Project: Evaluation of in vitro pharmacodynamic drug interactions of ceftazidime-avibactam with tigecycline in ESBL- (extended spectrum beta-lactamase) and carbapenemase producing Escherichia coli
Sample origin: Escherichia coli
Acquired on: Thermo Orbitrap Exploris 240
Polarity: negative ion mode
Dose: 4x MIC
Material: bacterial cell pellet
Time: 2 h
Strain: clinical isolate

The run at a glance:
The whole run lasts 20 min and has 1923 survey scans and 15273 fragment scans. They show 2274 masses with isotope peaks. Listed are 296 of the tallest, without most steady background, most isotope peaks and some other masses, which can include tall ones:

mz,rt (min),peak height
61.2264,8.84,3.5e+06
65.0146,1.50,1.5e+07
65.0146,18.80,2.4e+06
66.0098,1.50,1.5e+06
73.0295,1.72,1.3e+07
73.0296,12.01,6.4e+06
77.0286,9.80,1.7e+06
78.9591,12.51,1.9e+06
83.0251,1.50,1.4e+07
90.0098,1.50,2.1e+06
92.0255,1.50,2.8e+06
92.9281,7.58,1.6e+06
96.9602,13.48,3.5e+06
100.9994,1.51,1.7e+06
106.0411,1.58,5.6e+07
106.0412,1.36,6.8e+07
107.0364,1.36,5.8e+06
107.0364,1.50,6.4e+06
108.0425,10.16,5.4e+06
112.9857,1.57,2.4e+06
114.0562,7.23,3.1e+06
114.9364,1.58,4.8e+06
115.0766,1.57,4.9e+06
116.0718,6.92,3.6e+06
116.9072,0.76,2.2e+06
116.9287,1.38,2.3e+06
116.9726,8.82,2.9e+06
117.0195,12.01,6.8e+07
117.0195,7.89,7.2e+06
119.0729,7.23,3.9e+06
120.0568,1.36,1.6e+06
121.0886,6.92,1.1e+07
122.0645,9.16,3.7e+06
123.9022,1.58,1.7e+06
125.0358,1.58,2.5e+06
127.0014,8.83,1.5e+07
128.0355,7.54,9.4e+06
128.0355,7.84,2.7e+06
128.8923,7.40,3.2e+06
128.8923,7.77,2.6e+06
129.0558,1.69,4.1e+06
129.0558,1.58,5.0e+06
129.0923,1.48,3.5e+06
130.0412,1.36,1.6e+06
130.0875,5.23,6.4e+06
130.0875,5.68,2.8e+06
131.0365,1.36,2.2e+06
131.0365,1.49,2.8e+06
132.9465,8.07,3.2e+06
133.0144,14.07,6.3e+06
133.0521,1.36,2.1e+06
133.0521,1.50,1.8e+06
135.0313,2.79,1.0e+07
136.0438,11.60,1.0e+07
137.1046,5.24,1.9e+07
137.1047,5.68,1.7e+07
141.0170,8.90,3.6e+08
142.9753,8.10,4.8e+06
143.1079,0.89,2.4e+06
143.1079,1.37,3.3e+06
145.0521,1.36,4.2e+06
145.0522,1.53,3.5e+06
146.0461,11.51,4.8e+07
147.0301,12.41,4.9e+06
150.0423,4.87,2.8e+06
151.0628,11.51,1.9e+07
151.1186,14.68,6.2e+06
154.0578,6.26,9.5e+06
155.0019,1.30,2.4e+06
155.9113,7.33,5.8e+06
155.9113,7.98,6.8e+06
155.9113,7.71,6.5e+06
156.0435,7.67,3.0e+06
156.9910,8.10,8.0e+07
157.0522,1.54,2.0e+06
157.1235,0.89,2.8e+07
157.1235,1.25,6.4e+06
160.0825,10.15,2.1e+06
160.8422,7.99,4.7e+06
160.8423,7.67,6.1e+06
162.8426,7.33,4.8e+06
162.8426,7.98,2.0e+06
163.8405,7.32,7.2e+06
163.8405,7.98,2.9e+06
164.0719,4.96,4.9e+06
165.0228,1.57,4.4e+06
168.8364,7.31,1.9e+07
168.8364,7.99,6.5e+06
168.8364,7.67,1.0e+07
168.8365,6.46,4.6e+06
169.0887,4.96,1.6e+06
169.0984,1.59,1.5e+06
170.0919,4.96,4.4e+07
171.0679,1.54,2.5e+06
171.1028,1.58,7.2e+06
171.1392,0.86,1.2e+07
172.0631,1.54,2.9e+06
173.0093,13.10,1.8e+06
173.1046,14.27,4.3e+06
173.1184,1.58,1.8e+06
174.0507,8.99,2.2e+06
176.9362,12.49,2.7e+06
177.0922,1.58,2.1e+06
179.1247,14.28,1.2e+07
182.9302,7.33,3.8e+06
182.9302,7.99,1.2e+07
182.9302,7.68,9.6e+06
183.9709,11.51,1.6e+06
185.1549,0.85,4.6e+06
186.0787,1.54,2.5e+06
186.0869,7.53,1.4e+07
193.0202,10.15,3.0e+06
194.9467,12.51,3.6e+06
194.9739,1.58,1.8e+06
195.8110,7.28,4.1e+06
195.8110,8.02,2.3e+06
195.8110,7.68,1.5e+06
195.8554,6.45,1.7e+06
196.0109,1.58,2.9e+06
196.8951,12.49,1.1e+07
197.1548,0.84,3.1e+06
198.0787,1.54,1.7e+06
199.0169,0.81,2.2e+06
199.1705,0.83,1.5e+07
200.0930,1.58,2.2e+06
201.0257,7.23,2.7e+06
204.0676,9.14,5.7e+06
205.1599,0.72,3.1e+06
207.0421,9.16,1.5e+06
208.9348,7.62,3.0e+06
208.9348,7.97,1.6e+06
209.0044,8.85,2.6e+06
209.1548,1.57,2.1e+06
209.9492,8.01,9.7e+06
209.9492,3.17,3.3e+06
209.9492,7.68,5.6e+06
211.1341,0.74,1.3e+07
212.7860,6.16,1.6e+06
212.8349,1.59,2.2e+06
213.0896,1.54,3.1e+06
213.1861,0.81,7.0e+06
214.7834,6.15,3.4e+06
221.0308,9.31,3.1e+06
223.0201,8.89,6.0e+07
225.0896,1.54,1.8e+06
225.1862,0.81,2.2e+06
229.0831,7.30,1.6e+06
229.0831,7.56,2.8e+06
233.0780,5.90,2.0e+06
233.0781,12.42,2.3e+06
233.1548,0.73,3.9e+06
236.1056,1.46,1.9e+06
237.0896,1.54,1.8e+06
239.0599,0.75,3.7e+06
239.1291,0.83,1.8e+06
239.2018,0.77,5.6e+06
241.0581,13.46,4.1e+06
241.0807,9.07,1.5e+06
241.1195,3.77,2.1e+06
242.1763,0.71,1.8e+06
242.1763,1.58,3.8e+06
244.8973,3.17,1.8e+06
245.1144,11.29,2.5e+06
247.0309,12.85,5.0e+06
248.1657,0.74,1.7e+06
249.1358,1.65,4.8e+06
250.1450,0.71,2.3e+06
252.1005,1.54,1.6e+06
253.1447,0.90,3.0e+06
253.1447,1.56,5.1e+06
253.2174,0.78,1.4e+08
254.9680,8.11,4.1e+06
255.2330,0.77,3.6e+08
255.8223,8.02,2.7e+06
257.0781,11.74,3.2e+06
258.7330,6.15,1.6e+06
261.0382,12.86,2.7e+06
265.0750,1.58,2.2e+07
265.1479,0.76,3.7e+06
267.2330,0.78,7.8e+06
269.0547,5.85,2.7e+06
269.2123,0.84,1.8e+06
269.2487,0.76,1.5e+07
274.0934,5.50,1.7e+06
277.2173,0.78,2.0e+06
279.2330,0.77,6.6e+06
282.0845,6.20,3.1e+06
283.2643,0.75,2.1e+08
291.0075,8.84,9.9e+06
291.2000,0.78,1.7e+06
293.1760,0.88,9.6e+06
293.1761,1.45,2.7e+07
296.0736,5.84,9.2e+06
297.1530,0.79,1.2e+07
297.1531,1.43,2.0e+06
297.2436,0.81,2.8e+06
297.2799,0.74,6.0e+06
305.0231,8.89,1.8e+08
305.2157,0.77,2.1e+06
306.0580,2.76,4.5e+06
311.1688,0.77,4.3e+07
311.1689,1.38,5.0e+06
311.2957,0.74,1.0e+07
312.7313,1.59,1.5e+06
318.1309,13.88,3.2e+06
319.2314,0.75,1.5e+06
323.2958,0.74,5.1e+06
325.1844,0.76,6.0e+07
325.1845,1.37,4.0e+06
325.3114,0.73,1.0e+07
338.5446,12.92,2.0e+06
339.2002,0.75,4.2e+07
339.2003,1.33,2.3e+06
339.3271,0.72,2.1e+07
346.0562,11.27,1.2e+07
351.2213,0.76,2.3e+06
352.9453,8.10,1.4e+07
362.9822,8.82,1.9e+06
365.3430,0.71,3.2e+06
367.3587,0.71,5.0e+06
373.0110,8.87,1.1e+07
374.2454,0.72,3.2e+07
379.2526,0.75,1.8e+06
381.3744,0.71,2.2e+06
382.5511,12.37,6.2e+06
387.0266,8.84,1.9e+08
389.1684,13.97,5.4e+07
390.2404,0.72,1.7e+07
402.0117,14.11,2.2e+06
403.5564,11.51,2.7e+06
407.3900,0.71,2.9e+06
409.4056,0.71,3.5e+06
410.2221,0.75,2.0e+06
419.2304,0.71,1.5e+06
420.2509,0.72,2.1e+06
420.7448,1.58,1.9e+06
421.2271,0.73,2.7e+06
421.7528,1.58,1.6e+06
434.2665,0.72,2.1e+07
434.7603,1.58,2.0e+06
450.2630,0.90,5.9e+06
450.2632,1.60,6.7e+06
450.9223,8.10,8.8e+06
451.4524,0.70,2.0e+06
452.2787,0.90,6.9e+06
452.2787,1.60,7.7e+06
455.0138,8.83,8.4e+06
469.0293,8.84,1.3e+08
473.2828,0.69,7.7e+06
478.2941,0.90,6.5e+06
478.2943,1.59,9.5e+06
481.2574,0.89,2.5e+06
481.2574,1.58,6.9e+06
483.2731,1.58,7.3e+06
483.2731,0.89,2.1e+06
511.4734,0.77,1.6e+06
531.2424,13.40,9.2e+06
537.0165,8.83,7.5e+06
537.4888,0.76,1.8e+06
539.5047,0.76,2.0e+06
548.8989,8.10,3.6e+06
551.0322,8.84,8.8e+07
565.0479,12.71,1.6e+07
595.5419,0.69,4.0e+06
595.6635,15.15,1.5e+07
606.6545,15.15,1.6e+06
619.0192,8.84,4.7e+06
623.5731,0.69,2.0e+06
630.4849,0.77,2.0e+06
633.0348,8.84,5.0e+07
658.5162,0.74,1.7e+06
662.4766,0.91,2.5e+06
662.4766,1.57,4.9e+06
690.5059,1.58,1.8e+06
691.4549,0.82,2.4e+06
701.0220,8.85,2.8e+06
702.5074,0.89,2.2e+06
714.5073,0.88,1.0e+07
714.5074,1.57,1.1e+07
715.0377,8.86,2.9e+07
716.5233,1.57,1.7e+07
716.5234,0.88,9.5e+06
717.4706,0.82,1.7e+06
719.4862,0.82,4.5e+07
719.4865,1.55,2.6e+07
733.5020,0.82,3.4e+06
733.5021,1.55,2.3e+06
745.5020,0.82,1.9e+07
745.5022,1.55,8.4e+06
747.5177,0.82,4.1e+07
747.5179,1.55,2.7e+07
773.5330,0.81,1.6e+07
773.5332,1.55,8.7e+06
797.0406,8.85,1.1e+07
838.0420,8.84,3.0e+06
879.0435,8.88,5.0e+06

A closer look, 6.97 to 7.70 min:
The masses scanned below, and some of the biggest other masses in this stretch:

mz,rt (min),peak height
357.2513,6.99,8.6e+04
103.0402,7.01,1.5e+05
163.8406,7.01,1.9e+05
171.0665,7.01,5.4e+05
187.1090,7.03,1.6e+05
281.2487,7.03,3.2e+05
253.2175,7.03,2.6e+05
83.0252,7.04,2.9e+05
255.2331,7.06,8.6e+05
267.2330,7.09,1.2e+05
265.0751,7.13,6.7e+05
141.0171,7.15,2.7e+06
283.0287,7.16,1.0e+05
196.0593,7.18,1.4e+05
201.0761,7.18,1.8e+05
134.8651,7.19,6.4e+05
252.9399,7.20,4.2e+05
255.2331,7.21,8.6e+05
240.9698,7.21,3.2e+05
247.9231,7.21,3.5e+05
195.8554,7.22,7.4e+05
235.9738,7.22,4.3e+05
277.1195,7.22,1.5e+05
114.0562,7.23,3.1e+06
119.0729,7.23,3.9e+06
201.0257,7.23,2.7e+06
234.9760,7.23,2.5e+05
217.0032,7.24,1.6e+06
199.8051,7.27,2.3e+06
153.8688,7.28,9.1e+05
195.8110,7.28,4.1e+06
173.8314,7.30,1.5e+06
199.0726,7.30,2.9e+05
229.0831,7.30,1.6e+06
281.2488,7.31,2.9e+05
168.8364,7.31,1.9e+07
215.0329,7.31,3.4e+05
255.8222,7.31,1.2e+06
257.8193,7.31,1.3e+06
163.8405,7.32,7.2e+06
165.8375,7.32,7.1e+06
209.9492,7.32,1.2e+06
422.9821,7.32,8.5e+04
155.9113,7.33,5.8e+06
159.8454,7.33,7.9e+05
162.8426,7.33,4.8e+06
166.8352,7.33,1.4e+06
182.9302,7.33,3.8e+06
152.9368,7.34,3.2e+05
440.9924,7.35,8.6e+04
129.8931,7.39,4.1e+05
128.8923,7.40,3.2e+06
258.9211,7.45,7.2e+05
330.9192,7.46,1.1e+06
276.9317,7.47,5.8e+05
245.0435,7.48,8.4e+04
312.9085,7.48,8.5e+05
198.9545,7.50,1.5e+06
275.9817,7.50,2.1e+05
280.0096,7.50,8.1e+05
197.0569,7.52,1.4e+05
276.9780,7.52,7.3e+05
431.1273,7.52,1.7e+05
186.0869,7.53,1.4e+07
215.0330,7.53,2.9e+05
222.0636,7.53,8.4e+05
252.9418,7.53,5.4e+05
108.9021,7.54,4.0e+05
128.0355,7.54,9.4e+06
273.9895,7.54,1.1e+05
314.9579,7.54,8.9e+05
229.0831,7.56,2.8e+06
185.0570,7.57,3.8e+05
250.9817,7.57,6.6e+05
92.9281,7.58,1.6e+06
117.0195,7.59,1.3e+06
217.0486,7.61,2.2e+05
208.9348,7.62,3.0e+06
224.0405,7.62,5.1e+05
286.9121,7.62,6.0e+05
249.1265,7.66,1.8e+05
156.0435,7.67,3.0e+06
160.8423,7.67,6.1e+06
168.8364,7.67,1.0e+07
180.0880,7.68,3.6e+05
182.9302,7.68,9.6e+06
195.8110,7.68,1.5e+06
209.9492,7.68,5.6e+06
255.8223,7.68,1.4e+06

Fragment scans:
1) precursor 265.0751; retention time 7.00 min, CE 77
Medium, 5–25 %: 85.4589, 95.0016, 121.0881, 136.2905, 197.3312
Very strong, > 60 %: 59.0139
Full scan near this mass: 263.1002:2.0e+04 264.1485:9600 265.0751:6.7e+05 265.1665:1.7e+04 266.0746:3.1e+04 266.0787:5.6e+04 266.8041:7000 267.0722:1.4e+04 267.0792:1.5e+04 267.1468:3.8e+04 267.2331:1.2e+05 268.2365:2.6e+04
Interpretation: Ion C10H17O6S-, likely [M-H]- of C10H18O6S; structure open. A better scan would help confirm this.
Peak formulas, by exact mass: 59.0139: C2H3O2-; 121.0881: C5H13O3-

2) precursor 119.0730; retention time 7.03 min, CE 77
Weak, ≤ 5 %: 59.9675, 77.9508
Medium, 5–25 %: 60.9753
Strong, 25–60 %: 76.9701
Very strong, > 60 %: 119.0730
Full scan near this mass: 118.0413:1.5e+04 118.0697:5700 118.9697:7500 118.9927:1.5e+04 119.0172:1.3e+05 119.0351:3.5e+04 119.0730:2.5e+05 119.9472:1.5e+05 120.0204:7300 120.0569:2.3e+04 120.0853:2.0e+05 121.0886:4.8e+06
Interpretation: Likely inorganic or metal-containing ion.

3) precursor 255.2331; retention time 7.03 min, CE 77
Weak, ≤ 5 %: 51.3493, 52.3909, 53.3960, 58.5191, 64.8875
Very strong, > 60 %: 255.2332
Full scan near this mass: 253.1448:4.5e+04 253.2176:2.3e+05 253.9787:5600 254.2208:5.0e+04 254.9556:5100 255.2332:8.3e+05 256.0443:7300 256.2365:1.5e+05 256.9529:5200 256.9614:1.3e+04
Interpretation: Ion formula C16H31O2-; adduct and structure open. A better scan would help confirm this.

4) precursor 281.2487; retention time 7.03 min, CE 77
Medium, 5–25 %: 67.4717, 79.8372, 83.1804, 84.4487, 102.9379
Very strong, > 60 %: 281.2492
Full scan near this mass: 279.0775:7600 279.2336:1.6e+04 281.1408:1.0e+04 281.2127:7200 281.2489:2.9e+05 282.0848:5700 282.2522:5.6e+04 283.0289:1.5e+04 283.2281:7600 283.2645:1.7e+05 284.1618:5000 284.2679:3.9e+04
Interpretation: Ion formula C18H33O2-; adduct and structure open. A better scan would help confirm this.

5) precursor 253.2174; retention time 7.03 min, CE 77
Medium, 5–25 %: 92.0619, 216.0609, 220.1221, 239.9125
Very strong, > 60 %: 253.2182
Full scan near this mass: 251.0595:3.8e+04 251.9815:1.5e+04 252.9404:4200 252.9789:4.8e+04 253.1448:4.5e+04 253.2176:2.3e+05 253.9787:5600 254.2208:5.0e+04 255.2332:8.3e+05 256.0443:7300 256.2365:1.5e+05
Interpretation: Ion formula C16H29O2-; adduct and structure open.

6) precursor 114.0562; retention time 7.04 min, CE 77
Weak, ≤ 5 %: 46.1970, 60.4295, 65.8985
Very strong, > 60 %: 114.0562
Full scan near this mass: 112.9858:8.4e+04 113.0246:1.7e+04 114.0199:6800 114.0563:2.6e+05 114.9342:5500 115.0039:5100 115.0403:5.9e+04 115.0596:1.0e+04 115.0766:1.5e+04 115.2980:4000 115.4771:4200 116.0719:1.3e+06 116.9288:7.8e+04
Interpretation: Ion formula C5H8NO2-; adduct and structure open. A better scan would help confirm this.

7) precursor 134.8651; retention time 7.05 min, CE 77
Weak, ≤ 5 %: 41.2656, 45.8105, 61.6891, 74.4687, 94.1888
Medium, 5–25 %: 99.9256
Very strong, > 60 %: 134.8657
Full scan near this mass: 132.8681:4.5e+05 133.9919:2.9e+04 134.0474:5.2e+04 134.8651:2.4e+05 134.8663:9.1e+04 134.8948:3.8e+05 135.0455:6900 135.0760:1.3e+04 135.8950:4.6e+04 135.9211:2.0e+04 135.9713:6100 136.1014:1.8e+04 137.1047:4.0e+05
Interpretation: Likely inorganic or metal-containing ion. A better scan would help confirm this. The spectrum may be mixed.

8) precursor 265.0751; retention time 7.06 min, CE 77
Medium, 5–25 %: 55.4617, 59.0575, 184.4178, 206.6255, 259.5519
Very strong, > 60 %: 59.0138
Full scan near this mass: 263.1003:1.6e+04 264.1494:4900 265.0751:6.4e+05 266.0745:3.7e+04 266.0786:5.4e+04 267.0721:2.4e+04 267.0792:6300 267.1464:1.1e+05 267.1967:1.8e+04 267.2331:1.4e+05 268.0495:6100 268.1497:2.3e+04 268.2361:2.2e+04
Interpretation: Ion C10H17O6S-, likely [M-H]- of C10H18O6S; structure open. A better scan would help confirm this.
Peak formulas, by exact mass: 59.0138: C2H3O2-

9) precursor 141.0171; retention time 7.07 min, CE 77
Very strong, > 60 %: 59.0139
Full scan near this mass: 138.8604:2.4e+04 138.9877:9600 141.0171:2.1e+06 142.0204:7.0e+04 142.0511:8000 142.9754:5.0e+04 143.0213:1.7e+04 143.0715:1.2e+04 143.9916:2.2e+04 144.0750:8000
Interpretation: Ion formula probably C4H6NaO4-. Another ion of the same compound would help confirm this.
Peak formulas, by exact mass: 59.0139: C2H3O2- (C2H3NaO2 lost)

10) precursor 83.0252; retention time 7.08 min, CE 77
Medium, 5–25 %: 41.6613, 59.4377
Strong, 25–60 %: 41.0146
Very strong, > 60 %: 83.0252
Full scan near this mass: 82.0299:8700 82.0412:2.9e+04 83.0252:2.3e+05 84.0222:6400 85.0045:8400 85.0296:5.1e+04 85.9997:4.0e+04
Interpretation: Ion formula C3H3N2O-; adduct and structure open. A better scan would help confirm this.
Chance of each structure for C3H4N2O [M-H]-: 1,3-Dihydroimidazol-2-one, O=c1[nH]cc[nH]1 10%; not listed 90%

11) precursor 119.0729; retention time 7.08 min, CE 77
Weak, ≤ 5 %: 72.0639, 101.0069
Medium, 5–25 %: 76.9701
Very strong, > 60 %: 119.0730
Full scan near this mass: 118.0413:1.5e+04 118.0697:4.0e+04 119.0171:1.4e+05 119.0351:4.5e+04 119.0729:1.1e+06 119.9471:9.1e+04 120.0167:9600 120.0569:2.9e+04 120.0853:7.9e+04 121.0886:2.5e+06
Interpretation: Likely inorganic or metal-containing ion. A better scan would help confirm this.

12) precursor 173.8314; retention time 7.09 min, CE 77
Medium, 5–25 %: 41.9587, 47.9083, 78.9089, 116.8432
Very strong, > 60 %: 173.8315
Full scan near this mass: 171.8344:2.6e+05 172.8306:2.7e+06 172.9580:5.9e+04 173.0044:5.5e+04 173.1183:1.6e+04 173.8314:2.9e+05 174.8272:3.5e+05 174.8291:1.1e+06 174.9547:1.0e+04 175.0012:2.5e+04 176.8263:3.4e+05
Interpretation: Likely inorganic or metal-containing ion.

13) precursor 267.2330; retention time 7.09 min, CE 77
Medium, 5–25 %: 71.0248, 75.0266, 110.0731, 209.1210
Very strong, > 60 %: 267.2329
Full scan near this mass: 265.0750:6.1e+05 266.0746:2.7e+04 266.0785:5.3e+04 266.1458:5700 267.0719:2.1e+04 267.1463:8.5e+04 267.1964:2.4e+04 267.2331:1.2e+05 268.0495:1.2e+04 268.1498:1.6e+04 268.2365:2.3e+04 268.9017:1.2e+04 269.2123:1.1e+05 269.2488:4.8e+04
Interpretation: Ion formula probably C17H31O2-. The spectrum may be mixed.

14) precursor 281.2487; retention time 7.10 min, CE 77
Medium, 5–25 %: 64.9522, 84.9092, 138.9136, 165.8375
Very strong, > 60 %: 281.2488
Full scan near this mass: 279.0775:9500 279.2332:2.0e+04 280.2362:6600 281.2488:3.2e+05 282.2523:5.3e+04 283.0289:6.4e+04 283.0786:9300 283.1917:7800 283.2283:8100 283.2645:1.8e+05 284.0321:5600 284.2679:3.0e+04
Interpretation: Ion formula C18H33O2-; adduct and structure open.

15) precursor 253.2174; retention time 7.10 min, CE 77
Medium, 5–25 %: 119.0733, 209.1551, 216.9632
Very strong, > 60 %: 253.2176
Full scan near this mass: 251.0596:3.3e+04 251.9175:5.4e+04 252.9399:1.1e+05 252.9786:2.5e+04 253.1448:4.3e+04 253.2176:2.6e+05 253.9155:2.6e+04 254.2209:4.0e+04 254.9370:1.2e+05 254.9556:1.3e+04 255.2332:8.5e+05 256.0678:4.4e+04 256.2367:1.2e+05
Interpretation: Ion formula probably C16H29O2-.

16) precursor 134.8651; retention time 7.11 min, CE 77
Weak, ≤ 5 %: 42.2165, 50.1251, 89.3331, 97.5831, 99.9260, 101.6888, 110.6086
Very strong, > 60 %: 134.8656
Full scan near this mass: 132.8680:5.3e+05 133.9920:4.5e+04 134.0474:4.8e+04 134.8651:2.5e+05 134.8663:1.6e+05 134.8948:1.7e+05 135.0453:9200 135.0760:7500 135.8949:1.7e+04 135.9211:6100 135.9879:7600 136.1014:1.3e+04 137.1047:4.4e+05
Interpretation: Likely inorganic or metal-containing ion. A better scan would help confirm this. The spectrum may be mixed.

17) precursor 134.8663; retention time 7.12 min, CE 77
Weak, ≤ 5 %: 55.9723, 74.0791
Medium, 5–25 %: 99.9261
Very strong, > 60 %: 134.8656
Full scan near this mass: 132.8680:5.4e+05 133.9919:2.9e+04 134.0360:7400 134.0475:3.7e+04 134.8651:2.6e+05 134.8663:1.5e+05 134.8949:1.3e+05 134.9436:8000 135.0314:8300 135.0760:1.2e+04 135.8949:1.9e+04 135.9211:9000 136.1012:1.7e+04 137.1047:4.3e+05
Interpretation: Likely inorganic or metal-containing ion. A better scan would help confirm this. The spectrum may be mixed.

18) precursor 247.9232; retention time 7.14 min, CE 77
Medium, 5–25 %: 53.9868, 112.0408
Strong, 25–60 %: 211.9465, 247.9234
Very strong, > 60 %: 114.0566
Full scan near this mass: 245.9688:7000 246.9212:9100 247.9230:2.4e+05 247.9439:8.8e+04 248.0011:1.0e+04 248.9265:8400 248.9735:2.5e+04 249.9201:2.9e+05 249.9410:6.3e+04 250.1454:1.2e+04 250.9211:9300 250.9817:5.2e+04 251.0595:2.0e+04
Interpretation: Likely inorganic or metal-containing ion. A better scan would help confirm this.

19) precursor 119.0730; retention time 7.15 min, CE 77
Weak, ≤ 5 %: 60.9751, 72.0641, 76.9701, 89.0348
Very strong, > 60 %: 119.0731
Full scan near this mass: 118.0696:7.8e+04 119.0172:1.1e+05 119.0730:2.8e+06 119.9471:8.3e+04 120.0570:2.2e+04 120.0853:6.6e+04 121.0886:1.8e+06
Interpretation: Likely inorganic or metal-containing ion. A better scan would help confirm this.

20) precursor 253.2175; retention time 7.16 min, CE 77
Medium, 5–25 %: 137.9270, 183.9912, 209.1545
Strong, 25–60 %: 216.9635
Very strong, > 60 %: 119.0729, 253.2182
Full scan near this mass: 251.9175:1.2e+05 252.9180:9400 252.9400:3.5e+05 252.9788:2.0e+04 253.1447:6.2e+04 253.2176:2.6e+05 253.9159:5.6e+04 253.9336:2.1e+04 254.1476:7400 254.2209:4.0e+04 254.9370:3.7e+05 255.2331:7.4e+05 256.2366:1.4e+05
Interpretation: Ion formula probably C16H29O2-. The spectrum may be mixed.

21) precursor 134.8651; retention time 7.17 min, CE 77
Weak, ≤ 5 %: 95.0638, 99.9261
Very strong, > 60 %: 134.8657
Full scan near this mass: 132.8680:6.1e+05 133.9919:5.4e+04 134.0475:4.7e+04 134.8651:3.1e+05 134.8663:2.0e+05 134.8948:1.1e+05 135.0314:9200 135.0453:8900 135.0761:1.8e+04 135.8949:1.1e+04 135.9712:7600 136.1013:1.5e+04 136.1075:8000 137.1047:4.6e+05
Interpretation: Likely inorganic or metal-containing ion. A better scan would help confirm this. The spectrum may be mixed.

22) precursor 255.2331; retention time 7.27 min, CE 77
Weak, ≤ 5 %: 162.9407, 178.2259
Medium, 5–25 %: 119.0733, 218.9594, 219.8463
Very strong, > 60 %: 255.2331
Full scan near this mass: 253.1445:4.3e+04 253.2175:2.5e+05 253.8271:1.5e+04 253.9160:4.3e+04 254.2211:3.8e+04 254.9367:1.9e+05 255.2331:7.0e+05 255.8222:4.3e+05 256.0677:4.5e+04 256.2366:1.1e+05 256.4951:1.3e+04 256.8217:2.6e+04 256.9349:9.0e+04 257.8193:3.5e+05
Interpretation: Ion formula C16H31O2-; adduct and structure open.

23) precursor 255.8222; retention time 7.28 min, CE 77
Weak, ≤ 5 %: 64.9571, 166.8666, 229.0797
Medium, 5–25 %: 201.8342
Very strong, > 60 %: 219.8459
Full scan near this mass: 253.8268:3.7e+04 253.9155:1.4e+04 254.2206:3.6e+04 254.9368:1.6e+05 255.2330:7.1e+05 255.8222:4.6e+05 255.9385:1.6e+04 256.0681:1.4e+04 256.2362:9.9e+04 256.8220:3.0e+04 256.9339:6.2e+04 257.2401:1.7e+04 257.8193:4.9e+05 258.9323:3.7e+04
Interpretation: Likely inorganic or metal-containing ion.

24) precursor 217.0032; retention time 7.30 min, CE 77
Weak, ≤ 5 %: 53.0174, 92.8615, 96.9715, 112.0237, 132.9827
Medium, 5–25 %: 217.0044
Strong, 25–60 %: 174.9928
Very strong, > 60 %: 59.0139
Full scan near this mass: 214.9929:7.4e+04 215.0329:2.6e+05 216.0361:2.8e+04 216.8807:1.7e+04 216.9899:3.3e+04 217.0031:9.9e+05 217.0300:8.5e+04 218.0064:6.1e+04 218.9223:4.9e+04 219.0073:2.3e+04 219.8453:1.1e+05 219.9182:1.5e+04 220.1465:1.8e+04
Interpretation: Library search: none. Tentative formulas, best first: C4H11O6P2-, score 0.33. Losses from the precursor: C2H2O to 174.9928.

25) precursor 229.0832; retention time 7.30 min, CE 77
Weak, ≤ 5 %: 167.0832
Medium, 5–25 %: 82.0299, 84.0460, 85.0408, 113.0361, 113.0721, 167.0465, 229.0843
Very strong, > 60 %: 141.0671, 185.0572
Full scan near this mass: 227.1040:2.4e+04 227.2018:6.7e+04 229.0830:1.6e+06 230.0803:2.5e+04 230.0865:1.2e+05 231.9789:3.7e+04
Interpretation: [M-H]- of C9H14N2O5; probably CC(O)C(NC(=O)C1CCC(=O)N1)C(=O)O or a near isomer. Likely class: Carboxylic acids and derivatives.
Peak formulas, by exact mass: 82.0299: C4H4NO-; 84.0460: C4H6NO-; 85.0408: C3H5N2O-; 113.0361: C4H5N2O2-; 113.0721: C5H9N2O-; 141.0671: C6H9N2O2- (C3H4O3 lost); 167.0465: C7H7N2O3- (C2H6O2 lost); 167.0832: C8H11N2O2- (CH2O3 lost); 185.0572: C7H9N2O4- (C2H4O lost); 229.0843: C9H13N2O5- (precursor)

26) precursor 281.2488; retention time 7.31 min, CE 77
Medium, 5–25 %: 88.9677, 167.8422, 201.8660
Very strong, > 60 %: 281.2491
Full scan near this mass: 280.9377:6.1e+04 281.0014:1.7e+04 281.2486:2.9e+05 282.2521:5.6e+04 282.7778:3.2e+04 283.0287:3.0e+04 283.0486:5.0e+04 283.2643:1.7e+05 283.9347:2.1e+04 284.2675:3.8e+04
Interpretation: Ion formula C18H33O2-; adduct and structure open.

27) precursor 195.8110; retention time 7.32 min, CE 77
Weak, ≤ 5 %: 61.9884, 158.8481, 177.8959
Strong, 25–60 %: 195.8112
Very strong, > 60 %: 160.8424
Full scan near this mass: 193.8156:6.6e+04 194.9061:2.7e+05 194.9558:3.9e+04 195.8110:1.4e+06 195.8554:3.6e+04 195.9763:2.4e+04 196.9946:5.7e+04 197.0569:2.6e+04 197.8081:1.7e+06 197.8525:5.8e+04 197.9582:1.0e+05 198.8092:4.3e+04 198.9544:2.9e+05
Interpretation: Likely inorganic or metal-containing ion. A better scan would help confirm this.

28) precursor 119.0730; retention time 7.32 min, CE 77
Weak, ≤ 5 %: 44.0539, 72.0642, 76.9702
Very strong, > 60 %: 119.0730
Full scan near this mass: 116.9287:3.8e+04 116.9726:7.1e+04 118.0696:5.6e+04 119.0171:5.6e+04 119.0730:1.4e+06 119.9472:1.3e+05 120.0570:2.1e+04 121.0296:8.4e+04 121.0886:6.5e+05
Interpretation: Likely inorganic or metal-containing ion. A better scan would help confirm this.

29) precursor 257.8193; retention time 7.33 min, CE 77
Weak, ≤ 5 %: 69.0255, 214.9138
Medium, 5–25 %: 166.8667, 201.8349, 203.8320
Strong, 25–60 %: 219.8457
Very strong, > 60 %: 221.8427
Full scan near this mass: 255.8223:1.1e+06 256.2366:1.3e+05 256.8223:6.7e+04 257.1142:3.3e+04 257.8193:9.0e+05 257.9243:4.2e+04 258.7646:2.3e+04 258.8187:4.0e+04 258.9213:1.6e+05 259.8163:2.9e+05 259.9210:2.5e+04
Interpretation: Likely inorganic or metal-containing ion.

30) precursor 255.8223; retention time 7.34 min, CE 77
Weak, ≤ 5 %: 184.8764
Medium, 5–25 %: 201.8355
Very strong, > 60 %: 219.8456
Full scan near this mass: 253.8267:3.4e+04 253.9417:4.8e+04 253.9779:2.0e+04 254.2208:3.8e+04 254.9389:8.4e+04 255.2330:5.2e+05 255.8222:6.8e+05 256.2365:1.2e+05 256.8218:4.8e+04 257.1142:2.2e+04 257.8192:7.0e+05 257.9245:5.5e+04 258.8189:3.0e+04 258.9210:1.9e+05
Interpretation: Likely inorganic or metal-containing ion.

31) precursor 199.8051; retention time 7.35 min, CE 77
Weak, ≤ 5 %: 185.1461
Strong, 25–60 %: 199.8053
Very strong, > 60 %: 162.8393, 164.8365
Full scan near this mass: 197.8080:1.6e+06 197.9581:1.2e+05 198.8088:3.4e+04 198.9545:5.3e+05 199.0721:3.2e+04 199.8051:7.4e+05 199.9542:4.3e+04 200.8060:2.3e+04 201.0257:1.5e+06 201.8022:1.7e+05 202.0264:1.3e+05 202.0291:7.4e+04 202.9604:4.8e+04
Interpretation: Likely inorganic or metal-containing ion. A better scan would help confirm this.

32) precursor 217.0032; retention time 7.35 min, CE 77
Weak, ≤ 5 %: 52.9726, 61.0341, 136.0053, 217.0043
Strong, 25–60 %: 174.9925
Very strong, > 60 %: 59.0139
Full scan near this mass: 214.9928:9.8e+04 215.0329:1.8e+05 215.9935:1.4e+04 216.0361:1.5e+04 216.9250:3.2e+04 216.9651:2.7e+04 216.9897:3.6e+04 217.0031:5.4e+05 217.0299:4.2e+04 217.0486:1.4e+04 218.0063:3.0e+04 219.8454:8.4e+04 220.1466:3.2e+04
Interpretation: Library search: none. Tentative formulas, best first: C4H11O6P2-, score 0.10. Losses from the precursor: C2H2O to 174.9925.

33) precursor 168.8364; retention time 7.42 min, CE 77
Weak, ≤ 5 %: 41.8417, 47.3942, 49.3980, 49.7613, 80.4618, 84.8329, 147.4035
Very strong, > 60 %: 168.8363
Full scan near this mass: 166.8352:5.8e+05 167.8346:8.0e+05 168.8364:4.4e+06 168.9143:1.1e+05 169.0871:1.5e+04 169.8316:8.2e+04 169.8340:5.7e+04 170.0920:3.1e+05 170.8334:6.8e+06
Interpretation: Likely inorganic or metal-containing ion. A better scan would help confirm this.

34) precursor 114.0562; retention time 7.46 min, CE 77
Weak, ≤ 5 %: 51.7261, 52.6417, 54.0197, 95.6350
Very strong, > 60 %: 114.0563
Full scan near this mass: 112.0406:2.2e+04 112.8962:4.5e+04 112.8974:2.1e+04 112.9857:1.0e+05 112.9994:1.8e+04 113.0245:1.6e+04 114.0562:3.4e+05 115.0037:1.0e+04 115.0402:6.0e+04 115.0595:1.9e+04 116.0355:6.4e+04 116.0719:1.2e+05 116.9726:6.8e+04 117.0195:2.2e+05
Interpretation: Ion formula C5H8NO2-; adduct and structure open. A better scan would help confirm this.

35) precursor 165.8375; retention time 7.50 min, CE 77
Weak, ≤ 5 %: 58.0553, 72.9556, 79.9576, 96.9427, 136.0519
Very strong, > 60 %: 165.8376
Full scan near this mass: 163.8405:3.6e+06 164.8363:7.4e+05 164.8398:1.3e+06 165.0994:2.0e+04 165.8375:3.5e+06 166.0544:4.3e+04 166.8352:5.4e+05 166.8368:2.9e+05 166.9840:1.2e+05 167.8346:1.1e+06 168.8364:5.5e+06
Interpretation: Likely inorganic or metal-containing ion.

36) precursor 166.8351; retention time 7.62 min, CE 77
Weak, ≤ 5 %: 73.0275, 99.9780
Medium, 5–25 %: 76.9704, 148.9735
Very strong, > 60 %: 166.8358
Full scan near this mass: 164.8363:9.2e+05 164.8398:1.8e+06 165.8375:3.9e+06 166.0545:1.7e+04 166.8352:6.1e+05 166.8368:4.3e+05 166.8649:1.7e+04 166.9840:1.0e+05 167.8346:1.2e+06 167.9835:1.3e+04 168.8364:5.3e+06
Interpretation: Likely inorganic or metal-containing ion.

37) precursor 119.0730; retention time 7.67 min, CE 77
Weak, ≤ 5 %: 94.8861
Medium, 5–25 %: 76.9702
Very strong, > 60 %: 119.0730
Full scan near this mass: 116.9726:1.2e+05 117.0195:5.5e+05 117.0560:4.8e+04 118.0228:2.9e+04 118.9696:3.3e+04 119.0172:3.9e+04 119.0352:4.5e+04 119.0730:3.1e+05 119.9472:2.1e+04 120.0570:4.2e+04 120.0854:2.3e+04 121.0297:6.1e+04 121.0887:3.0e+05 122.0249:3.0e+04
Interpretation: Likely inorganic or metal-containing ion. A better scan would help confirm this.

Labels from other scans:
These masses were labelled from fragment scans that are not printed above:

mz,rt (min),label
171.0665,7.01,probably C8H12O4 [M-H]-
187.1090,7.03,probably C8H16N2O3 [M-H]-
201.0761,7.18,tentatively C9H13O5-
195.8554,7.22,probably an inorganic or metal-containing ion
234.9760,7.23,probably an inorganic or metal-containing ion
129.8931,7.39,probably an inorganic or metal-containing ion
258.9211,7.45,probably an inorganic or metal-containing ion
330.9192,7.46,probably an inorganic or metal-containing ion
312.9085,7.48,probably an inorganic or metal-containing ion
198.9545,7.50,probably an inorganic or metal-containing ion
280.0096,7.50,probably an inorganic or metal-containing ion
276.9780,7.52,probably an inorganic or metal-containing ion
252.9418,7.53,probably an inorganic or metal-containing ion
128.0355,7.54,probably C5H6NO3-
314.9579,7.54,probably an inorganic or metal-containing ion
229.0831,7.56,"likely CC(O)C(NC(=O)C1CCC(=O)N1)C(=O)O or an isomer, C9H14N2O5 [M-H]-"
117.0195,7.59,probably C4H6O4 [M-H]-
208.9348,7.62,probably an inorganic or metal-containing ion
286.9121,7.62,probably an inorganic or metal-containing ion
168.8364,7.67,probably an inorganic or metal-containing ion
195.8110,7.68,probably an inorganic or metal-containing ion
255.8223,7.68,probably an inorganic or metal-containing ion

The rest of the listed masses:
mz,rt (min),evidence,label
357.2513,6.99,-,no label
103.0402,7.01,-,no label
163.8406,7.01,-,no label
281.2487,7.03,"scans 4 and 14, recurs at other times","probably C18H33O2- (perhaps background, or a peak's tail)"
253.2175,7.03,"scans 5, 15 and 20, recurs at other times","probably C16H29O2- (perhaps background, or a peak's tail)"
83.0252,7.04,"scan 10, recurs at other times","probably C3H3N2O- (perhaps background, or a peak's tail)"
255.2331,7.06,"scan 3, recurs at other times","probably C16H31O2- (perhaps background, or a peak's tail)"
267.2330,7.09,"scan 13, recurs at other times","tentatively C17H31O2- (the spectrum may be mixed) (perhaps background, or a peak's tail)"
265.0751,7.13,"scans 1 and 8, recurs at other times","probably C10H18O6S [M-H]- (perhaps background, or a peak's tail)"
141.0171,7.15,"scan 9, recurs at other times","tentatively C4H6NaO4- (perhaps background, or a peak's tail)"
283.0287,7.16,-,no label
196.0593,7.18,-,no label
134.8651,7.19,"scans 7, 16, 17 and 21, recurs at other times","probably an inorganic or metal-containing ion (perhaps background, or a peak's tail)"
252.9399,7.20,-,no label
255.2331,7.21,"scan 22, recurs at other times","probably C16H31O2- (perhaps background, or a peak's tail)"
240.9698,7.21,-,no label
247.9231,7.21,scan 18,probably an inorganic or metal-containing ion
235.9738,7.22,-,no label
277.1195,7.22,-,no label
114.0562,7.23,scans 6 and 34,probably C5H8NO2-
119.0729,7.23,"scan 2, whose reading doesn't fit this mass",no label
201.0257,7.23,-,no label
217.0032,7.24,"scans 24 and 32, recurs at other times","no label (perhaps background, or a peak's tail)"
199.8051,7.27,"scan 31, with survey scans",probably an isotope peak of 197.8081
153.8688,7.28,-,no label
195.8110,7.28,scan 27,probably an inorganic or metal-containing ion
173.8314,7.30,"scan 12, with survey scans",probably an isotope peak of 170.8334
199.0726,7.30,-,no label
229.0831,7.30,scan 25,"likely CC(O)C(NC(=O)C1CCC(=O)N1)C(=O)O or an isomer, C9H14N2O5 [M-H]-"
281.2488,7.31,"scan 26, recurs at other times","probably C18H33O2- (perhaps background, or a peak's tail)"
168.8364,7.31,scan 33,probably an inorganic or metal-containing ion
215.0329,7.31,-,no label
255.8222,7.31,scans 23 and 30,probably an inorganic or metal-containing ion
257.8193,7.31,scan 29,probably an inorganic or metal-containing ion
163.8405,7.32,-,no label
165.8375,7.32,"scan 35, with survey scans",probably an isotope peak of 163.8405
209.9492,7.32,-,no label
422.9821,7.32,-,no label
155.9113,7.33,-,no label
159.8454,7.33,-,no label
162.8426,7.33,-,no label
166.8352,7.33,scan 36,probably an inorganic or metal-containing ion
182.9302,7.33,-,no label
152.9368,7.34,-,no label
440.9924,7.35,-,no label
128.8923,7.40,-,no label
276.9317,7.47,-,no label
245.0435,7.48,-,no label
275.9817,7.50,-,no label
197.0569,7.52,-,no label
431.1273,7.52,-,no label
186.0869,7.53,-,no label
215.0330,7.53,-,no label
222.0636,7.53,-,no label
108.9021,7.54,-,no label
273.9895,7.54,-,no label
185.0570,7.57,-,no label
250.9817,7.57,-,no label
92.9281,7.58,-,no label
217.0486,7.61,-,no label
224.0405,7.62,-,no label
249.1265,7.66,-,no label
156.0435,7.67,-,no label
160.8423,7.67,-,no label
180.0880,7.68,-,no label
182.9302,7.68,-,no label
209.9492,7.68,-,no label